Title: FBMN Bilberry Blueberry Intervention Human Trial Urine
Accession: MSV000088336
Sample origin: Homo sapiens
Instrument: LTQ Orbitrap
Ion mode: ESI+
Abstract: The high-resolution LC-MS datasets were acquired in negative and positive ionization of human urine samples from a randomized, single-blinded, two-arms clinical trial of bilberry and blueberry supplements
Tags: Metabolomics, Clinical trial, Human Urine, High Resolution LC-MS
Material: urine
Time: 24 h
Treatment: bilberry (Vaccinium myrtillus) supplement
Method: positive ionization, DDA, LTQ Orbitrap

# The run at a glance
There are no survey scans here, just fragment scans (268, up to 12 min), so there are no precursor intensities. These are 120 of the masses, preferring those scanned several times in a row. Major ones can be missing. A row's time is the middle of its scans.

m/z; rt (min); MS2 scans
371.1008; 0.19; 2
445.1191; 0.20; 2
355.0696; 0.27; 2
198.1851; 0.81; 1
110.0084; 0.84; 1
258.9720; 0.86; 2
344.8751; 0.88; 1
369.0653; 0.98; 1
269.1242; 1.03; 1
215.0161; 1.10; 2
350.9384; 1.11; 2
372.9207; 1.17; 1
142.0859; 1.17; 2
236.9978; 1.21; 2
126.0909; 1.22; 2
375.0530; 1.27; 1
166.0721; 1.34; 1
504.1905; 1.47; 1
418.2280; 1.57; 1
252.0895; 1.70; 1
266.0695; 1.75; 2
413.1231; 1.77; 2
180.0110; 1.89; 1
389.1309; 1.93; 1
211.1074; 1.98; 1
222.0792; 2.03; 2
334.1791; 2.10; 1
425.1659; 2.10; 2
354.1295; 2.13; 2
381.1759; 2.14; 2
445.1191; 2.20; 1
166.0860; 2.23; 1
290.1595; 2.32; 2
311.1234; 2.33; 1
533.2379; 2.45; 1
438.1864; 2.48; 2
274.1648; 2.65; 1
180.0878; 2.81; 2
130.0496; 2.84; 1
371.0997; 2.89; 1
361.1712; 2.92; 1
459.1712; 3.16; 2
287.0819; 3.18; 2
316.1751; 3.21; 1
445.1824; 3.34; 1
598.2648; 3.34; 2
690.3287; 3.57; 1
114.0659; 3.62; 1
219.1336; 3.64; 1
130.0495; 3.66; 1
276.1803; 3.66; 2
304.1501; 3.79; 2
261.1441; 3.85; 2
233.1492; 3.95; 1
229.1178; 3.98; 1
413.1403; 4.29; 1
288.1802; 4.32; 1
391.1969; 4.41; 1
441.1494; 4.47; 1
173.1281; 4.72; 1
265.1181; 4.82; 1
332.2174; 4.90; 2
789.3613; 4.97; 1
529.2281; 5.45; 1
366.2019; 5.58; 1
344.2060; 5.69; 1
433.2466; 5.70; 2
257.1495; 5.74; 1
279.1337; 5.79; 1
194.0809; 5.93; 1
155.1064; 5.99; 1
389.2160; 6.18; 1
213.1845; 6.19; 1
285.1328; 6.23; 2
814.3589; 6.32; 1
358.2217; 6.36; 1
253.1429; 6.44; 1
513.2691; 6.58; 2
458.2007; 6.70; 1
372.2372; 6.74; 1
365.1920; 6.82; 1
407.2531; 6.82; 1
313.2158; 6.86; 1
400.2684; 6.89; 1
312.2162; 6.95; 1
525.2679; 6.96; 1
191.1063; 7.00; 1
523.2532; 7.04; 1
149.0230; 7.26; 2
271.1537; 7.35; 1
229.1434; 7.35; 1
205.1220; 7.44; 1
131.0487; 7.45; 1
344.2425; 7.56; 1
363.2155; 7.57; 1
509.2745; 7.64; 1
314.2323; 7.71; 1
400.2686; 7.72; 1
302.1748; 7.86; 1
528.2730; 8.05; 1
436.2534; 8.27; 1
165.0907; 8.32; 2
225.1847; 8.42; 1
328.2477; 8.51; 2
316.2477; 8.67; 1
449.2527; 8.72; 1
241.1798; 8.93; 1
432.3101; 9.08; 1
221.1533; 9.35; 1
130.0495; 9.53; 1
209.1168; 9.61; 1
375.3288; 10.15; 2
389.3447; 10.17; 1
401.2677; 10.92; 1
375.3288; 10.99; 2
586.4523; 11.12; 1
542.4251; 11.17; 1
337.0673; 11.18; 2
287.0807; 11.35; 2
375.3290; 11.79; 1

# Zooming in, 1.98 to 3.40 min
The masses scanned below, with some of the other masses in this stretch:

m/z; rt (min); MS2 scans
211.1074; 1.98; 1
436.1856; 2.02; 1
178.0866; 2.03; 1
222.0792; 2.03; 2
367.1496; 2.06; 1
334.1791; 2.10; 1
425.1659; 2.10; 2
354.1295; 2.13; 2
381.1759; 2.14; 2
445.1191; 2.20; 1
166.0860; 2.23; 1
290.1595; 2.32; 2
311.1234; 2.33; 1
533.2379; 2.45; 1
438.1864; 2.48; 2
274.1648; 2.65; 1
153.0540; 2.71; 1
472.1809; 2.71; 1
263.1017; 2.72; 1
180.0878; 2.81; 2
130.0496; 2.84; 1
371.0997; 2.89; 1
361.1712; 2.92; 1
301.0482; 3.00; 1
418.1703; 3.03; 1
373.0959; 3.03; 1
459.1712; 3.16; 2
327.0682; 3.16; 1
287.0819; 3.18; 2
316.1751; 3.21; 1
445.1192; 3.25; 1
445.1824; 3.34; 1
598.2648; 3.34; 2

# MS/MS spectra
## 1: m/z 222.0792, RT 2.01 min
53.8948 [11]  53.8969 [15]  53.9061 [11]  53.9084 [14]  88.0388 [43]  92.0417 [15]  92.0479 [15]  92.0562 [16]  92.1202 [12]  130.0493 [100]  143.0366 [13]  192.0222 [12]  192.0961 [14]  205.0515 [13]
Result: Tentative composition C8H16NO4S+.

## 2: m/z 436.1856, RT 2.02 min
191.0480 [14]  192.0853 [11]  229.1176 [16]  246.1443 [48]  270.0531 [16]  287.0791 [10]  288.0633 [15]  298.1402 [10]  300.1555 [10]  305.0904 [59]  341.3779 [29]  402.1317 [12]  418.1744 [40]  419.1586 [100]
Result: C16H30N5O7S+; most likely C16H29N5O7S as [M+H]+. No structure assigned. Class: Polypeptides.
Candidates for C16H29N5O7S [M+H]+, with the chance of each:
  CC(C)CC(NC(=O)C(CC(N)=O)NC(=O)C(CO)NC(=O)C(N)CS)C(=O)O (in silico): 6%
  CCC(C)C(NC(=O)C(CC(N)=O)NC(=O)C(CO)NC(=O)C(N)CS)C(=O)O (in silico): 4%
  something else: 90%
Annotated peaks:
  192.0853: C7H14NO5+
  229.1176: C10H17N2O4+
  246.1443: C10H20N3O4+
  287.0791: C10H15N4O4S+
  288.0633: C10H14N3O5S+
  300.1555: C13H22N3O5+
  305.0904: C10H17N4O5S+
  418.1744: C16H28N5O6S+
  419.1586: C16H27N4O7S+

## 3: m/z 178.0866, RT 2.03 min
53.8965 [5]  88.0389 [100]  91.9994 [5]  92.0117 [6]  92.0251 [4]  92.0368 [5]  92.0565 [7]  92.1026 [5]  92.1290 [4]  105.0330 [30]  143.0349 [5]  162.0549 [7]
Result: Tentative composition C10H12NO2+. A better scan would help confirm this.
Annotated peaks:
  88.0389: C3H6NO2+
  105.0330: C7H5O+
  162.0549: C9H8NO2+

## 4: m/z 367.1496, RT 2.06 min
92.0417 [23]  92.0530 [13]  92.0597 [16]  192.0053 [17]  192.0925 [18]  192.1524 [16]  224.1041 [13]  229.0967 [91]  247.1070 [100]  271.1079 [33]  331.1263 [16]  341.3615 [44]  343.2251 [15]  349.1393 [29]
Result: [M+H]+ of C17H22N2O7, probably Tryptophan 2-C-mannoside, NC(Cc1c(C2OC(CO)C(O)C(O)C2O)[nH]c2ccccc12)C(=O)O.
Candidates for C17H22N2O7 [M+H]+, with the chance of each:
  Tryptophan 2-C-mannoside, NC(Cc1c(C2OC(CO)C(O)C(O)C2O)[nH]c2ccccc12)C(=O)O: 83%
  something else: 17%
Annotated peaks:
  192.0925: C15H12+•
  224.1041: C12H16O4+•
  229.0967: C13H13N2O2+
  247.1070: C13H15N2O3+
  271.1079: C15H15N2O3+
  349.1393: C17H21N2O6+

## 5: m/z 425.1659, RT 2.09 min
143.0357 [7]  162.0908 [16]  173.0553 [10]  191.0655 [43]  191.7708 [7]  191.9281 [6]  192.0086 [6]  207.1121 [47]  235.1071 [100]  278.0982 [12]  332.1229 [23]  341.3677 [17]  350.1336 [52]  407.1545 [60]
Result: C18H25N4O8+; most likely C18H24N4O8 as [M+H]+. No structure assigned. Class: Polypeptides.
Candidates for C18H24N4O8 [M+H]+, with the chance of each:
  NC(Cc1ccccc1)C(=O)NC(CO)C(=O)NC(CC(=O)O)C(=O)NCC(=O)O (in silico): 12%
  something else: 88%
Annotated peaks:
  162.0908: C10H12NO+
  173.0553: C6H9N2O4+
  191.0655: C6H11N2O5+
  207.1121: C11H15N2O2+
  235.1071: C12H15N2O3+
  278.0982: C9H16N3O7+
  332.1229: C16H18N3O5+
  350.1336: C16H20N3O6+
  407.1545: C18H23N4O7+

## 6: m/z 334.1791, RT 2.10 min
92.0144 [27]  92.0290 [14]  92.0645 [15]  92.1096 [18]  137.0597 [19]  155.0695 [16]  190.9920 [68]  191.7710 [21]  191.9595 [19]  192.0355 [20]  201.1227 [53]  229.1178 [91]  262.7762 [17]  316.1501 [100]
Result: No formula scored well. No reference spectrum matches.

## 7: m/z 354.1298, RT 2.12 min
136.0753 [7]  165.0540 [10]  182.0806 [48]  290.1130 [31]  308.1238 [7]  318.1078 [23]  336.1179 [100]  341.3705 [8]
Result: Tentatively Asp-Gly-Tyr, NC(CC(=O)O)C(=O)NCC(=O)NC(Cc1ccc(O)cc1)C(=O)O or a related isomer (C15H19N3O7, [M+H]+).
Annotated peaks:
  136.0753: C8H10NO+
  165.0540: C9H9O3+
  182.0806: C9H12NO3+
  290.1130: C14H16N3O4+
  308.1238: C14H18N3O5+
  318.1078: C15H16N3O5+
  336.1179: C15H18N3O6+

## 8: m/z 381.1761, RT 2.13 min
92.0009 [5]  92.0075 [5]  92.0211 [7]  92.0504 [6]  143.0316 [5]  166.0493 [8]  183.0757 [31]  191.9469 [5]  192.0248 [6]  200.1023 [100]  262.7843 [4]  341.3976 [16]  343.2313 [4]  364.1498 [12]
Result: C17H25N4O6+; most likely C17H24N4O6 as [M+H]+. No structure assigned.
Candidates for C17H24N4O6 [M+H]+, with the chance of each:
  Ala-Gln-Tyr, CC(N)C(=O)NC(CCC(N)=O)C(=O)NC(Cc1ccc(O)cc1)C(=O)O: 9%
  Gln-Ala-Tyr, CC(NC(=O)C(N)CCC(N)=O)C(=O)NC(Cc1ccc(O)cc1)C(=O)O: 5%
  CC(C)(NC(=O)C(N)CC(N)=O)C(=O)NC(Cc1ccc(O)cc1)C(=O)O (in silico): 3%
  something else: 83%
Annotated peaks:
  166.0493: C8H8NO3+
  183.0757: C8H11N2O3+
  192.0248: C4H6N3O6+
  200.1023: C8H14N3O3+
  364.1498: C17H22N3O6+

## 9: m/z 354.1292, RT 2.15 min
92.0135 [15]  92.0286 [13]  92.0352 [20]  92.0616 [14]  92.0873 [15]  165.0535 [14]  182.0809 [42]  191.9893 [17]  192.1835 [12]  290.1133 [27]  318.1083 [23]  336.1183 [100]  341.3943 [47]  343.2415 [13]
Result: Tentative composition C15H20N3O7+.
Annotated peaks:
  92.0616: C7H8+•
  165.0535: C9H9O3+
  182.0809: C9H12NO3+
  290.1133: C14H16N3O4+
  318.1083: C15H16N3O5+
  336.1183: C15H18N3O6+

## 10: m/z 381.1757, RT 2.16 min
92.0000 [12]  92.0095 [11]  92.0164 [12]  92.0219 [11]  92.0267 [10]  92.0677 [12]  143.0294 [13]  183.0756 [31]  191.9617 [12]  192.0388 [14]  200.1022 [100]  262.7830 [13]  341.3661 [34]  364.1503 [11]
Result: C17H25N4O6+; most likely C17H24N4O6 as [M+H]+. No structure assigned. A better scan would help confirm this.
Candidates for C17H24N4O6 [M+H]+, with the chance of each:
  Ala-Gln-Tyr, CC(N)C(=O)NC(CCC(N)=O)C(=O)NC(Cc1ccc(O)cc1)C(=O)O: 7%
  Gln-Ala-Tyr, CC(NC(=O)C(N)CCC(N)=O)C(=O)NC(Cc1ccc(O)cc1)C(=O)O: 4%
  something else: 89%
Annotated peaks:
  92.0000: C4N2O+•
  183.0756: C8H11N2O3+
  200.1022: C8H14N3O3+
  364.1503: C17H22N3O6+

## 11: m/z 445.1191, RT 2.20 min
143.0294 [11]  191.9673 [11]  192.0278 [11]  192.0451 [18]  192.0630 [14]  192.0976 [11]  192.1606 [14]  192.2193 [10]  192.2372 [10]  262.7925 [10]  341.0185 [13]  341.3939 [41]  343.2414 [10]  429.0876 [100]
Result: Likely siloxane background ion. A better scan would help confirm this.

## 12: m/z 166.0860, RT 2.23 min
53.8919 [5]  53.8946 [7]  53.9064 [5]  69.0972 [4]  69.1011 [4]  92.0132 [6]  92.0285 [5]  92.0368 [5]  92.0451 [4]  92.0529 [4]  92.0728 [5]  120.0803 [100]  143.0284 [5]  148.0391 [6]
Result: Ion formula C9H12NO2+; adduct and structure open.
Candidates, with the chance of each:
  Cinnamic acid, O=C(O)C=Cc1ccccc1 as [M+NH4]+: 24%
  Phenylalanine, NC(Cc1ccccc1)C(=O)O as [M+H]+: 5%
  something else: 71%
Annotated peaks:
  120.0803: C8H10N+

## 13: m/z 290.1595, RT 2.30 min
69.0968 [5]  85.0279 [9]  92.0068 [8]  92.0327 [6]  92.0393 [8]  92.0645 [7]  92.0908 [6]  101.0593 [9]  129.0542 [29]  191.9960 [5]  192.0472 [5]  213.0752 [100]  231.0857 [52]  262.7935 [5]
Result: Ion formula C13H24NO6+; adduct and structure open. A better scan would help confirm this.
Annotated peaks:
  85.0279: C4H5O2+
  101.0593: C5H9O2+
  129.0542: C6H9O3+
  213.0752: C10H13O5+
  231.0857: C10H15O6+

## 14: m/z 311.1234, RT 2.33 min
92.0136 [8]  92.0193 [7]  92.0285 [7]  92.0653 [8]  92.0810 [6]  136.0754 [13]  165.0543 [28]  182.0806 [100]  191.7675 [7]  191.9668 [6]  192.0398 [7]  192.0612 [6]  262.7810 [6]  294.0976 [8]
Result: [M+H]+ of C14H18N2O6; probably Glutamyltyrosine, NC(CCC(=O)NC(Cc1ccc(O)cc1)C(=O)O)C(=O)O or a near isomer. Class: Carboxylic acids and derivatives.
Candidates for C14H18N2O6 [M+H]+, with the chance of each:
  Glutamyltyrosine, NC(CCC(=O)NC(Cc1ccc(O)cc1)C(=O)O)C(=O)O: 43%
  alpha-Glutamyl-Tyrosine, NC(CCC(=O)O)C(=O)NC(Cc1ccc(O)cc1)C(=O)O: 15%
  something else: 42%
Annotated peaks:
  136.0754: C8H10NO+
  165.0543: C9H9O3+
  182.0806: C9H12NO3+
  294.0976: C14H16NO6+

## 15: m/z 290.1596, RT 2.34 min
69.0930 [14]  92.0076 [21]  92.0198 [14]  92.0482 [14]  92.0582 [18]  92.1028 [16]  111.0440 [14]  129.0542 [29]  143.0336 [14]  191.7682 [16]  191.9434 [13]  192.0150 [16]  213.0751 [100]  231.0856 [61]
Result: C13H24NO6+; most likely C13H23NO6 as [M+H]+. No structure assigned.
Annotated peaks:
  111.0440: C6H7O2+
  129.0542: C6H9O3+
  143.0336: C6H7O4+
  213.0751: C10H13O5+
  231.0856: C10H15O6+

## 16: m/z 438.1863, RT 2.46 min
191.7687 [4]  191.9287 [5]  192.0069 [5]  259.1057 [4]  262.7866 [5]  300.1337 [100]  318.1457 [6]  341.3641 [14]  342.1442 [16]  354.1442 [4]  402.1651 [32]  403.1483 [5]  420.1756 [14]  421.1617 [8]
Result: Tentative composition C20H28N3O8+.
Annotated peaks:
  300.1337: C16H18N3O3+
  342.1442: C18H20N3O4+
  354.1442: C19H20N3O4+
  402.1651: C20H24N3O6+
  403.1483: C20H23N2O7+
  420.1756: C20H26N3O7+

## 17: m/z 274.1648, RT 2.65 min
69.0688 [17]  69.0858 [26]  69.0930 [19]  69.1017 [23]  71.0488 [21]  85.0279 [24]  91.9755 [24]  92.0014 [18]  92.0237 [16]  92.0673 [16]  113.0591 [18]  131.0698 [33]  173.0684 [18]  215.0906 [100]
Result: Tentative composition C13H24NO5+. Some main peaks are unassigned, so the spectrum may be mixed.

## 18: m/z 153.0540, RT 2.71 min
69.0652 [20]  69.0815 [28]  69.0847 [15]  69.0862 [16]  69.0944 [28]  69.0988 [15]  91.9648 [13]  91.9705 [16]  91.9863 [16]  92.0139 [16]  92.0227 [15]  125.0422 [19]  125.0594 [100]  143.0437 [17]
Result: Precursor loses CO to 125.0594. No formula scored well. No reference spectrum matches.

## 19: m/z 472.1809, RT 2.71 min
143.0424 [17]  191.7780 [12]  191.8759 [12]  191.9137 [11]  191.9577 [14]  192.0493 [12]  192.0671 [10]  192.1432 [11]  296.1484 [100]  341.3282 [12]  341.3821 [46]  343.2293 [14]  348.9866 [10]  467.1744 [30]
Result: Tentative composition C21H30NO11+. Some main peaks are unassigned, so the spectrum may be mixed.

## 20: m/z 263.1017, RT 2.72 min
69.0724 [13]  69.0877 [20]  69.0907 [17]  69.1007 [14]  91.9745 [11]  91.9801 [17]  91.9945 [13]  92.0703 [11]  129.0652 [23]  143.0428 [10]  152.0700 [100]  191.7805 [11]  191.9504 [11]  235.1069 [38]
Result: Tentative composition C13H15N2O4+. A better scan would help confirm this.
Annotated peaks:
  92.0703: C3H10NO2+
  129.0652: C5H9N2O2+
  152.0700: C8H10NO2+
  235.1069: C12H15N2O3+

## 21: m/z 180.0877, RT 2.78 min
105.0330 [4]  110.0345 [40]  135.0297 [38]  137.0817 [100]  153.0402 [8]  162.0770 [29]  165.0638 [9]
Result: [M+H]+ of C7H9N5O; best candidate, uncertain: CN(C)c1nc2nc[nH]c2c(=O)[nH]1.
Candidates for C7H9N5O [M+H]+, with the chance of each:
  CN(C)c1nc2nc[nH]c2c(=O)[nH]1: 62%
  6-(dimethylamino)-3,7-dihydropurin-2-one, CN(C)c1nc(=O)[nH]c2nc[nH]c12: 4%
  something else: 34%
Annotated peaks:
  110.0345: C4H4N3O+
  135.0297: C5H3N4O+
  137.0817: C6H9N4+
  162.0770: C7H8N5+

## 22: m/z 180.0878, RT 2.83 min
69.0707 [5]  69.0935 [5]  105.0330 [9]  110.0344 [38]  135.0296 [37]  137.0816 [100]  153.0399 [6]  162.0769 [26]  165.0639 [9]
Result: [M+H]+ of C7H9N5O; best candidate, uncertain: CN(C)c1nc2nc[nH]c2c(=O)[nH]1.
Candidates for C7H9N5O [M+H]+, with the chance of each:
  CN(C)c1nc2nc[nH]c2c(=O)[nH]1: 60%
  6-(dimethylamino)-3,7-dihydropurin-2-one, CN(C)c1nc(=O)[nH]c2nc[nH]c12: 4%
  something else: 36%
Annotated peaks:
  110.0344: C4H4N3O+
  135.0296: C5H3N4O+
  137.0816: C6H9N4+
  162.0769: C7H8N5+

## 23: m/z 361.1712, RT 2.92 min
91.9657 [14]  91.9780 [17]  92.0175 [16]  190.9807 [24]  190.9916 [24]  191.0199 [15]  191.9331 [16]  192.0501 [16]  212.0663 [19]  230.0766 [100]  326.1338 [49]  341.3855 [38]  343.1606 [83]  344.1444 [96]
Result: Tentative composition C14H25N4O7+.
Annotated peaks:
  190.9807: C3HN3O7+•
  192.0501: C6H10NO6+
  212.0663: C8H10N3O4+
  230.0766: C8H12N3O5+
  326.1338: C14H20N3O6+
  343.1606: C14H23N4O6+
  344.1444: C14H22N3O7+

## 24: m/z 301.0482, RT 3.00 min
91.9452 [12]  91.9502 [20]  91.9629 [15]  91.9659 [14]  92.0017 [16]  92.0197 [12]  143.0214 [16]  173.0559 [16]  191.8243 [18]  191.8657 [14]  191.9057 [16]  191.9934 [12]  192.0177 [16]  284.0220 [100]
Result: Tentative composition C14H10ClN4O2+. Some main peaks are unassigned, so the spectrum may be mixed.

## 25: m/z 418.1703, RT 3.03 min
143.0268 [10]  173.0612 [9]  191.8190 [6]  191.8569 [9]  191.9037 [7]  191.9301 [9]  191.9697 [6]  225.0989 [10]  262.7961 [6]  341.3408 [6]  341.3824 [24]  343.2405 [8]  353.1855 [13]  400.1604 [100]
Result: Tentative composition C18H28NO10+.
Annotated peaks:
  400.1604: C18H26NO9+

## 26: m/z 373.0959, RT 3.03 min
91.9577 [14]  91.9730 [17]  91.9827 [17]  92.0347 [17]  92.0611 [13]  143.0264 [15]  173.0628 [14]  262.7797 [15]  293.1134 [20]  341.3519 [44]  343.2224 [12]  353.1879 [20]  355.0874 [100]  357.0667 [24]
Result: No formula scored well. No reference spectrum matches.

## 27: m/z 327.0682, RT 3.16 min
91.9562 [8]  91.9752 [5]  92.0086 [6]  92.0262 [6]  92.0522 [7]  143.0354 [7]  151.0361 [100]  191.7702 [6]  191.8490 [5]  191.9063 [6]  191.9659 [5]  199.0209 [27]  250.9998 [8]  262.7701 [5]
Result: Tentative composition C12H16NaO9+.
Annotated peaks:
  151.0361: C6H8NaO3+
  199.0209: C6H8NaO6+

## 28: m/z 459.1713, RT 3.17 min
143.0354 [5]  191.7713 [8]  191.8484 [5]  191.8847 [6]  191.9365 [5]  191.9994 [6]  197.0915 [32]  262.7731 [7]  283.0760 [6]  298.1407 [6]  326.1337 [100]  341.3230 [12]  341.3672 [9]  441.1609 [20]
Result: Precursor loses H2O to 441.1609. Formula candidates: C18H27N4O10+, score 0.30. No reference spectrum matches.

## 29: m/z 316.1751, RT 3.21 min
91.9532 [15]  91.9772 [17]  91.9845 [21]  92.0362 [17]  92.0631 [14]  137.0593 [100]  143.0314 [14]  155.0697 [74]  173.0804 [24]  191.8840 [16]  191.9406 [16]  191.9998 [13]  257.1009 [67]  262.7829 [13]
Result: Ion formula C15H26NO6+; adduct and structure open.
Annotated peaks:
  137.0593: C8H9O2+
  155.0697: C8H11O3+
  173.0804: C8H13O4+
  257.1009: C12H17O6+

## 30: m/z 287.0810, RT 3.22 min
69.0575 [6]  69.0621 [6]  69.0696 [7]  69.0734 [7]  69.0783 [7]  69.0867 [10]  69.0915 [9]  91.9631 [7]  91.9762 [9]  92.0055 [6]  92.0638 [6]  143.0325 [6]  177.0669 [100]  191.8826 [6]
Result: Tentative composition C9H21O6P2+. A better scan would help confirm this.
Candidates for C9H20O6P2 [M+H]+, with the chance of each:
  CCC1(COP(C)(=O)OC)COP(C)(=O)OC1: 24%
  something else: 76%
Annotated peaks:
  69.0696: C5H9+
  177.0669: C7H14O3P+

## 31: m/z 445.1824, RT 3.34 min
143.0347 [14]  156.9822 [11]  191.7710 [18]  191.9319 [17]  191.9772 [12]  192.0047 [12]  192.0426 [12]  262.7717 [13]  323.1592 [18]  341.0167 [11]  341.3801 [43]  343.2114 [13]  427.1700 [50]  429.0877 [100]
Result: Tentative composition C22H30NaO8+. A better scan would help confirm this. Some main peaks are unassigned, so the spectrum may be mixed.

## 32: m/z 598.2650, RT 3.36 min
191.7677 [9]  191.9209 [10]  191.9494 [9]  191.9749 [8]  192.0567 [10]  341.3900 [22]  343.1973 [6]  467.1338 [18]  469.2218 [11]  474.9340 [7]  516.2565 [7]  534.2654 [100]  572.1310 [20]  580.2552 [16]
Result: Precursor loses H2O to 580.2552, C5H7NO3 to 469.2218. No formula scored well. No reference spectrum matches.

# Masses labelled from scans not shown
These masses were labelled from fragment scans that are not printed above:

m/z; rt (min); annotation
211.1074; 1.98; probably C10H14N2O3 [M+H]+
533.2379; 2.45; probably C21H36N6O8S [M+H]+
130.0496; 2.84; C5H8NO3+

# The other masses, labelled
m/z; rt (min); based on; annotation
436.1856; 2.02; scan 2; probably C16H29N5O7S [M+H]+
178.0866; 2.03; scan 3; tentatively C10H12NO2+
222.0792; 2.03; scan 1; tentatively C8H16NO4S+
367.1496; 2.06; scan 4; likely Tryptophan 2-C-mannoside, C17H22N2O7 [M+H]+
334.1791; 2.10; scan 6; unknown
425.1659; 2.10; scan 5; probably C18H24N4O8 [M+H]+
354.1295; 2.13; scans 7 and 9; tentatively Asp-Gly-Tyr or an isomer, C15H19N3O7 [M+H]+
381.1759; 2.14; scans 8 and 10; probably C17H24N4O6 [M+H]+
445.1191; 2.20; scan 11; probably a siloxane background ion
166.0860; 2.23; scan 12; C9H12NO2+
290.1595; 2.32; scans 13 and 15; probably C13H23NO6 [M+H]+
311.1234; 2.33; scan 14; likely Glutamyltyrosine or an isomer, C14H18N2O6 [M+H]+
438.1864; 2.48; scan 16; tentatively C20H28N3O8+
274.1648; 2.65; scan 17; tentatively C13H24NO5+ (the spectrum may be mixed)
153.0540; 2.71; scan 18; unknown
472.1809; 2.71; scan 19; tentatively C21H30NO11+ (the spectrum may be mixed)
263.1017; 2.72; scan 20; tentatively C13H15N2O4+
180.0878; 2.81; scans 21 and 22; tentatively CN(C)c1nc2nc[nH]c2c(=O)[nH]1, C7H9N5O [M+H]+
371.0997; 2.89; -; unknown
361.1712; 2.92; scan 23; tentatively C14H25N4O7+
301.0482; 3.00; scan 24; tentatively C14H10ClN4O2+ (the spectrum may be mixed)
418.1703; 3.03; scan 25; tentatively C18H28NO10+
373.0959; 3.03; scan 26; unknown
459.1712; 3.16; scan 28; unknown
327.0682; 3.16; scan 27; tentatively C12H16NaO9+
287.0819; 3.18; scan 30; tentatively C9H21O6P2+
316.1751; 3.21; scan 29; C15H26NO6+
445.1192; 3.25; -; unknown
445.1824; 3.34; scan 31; tentatively C22H30NaO8+ (the spectrum may be mixed)
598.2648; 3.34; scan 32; unknown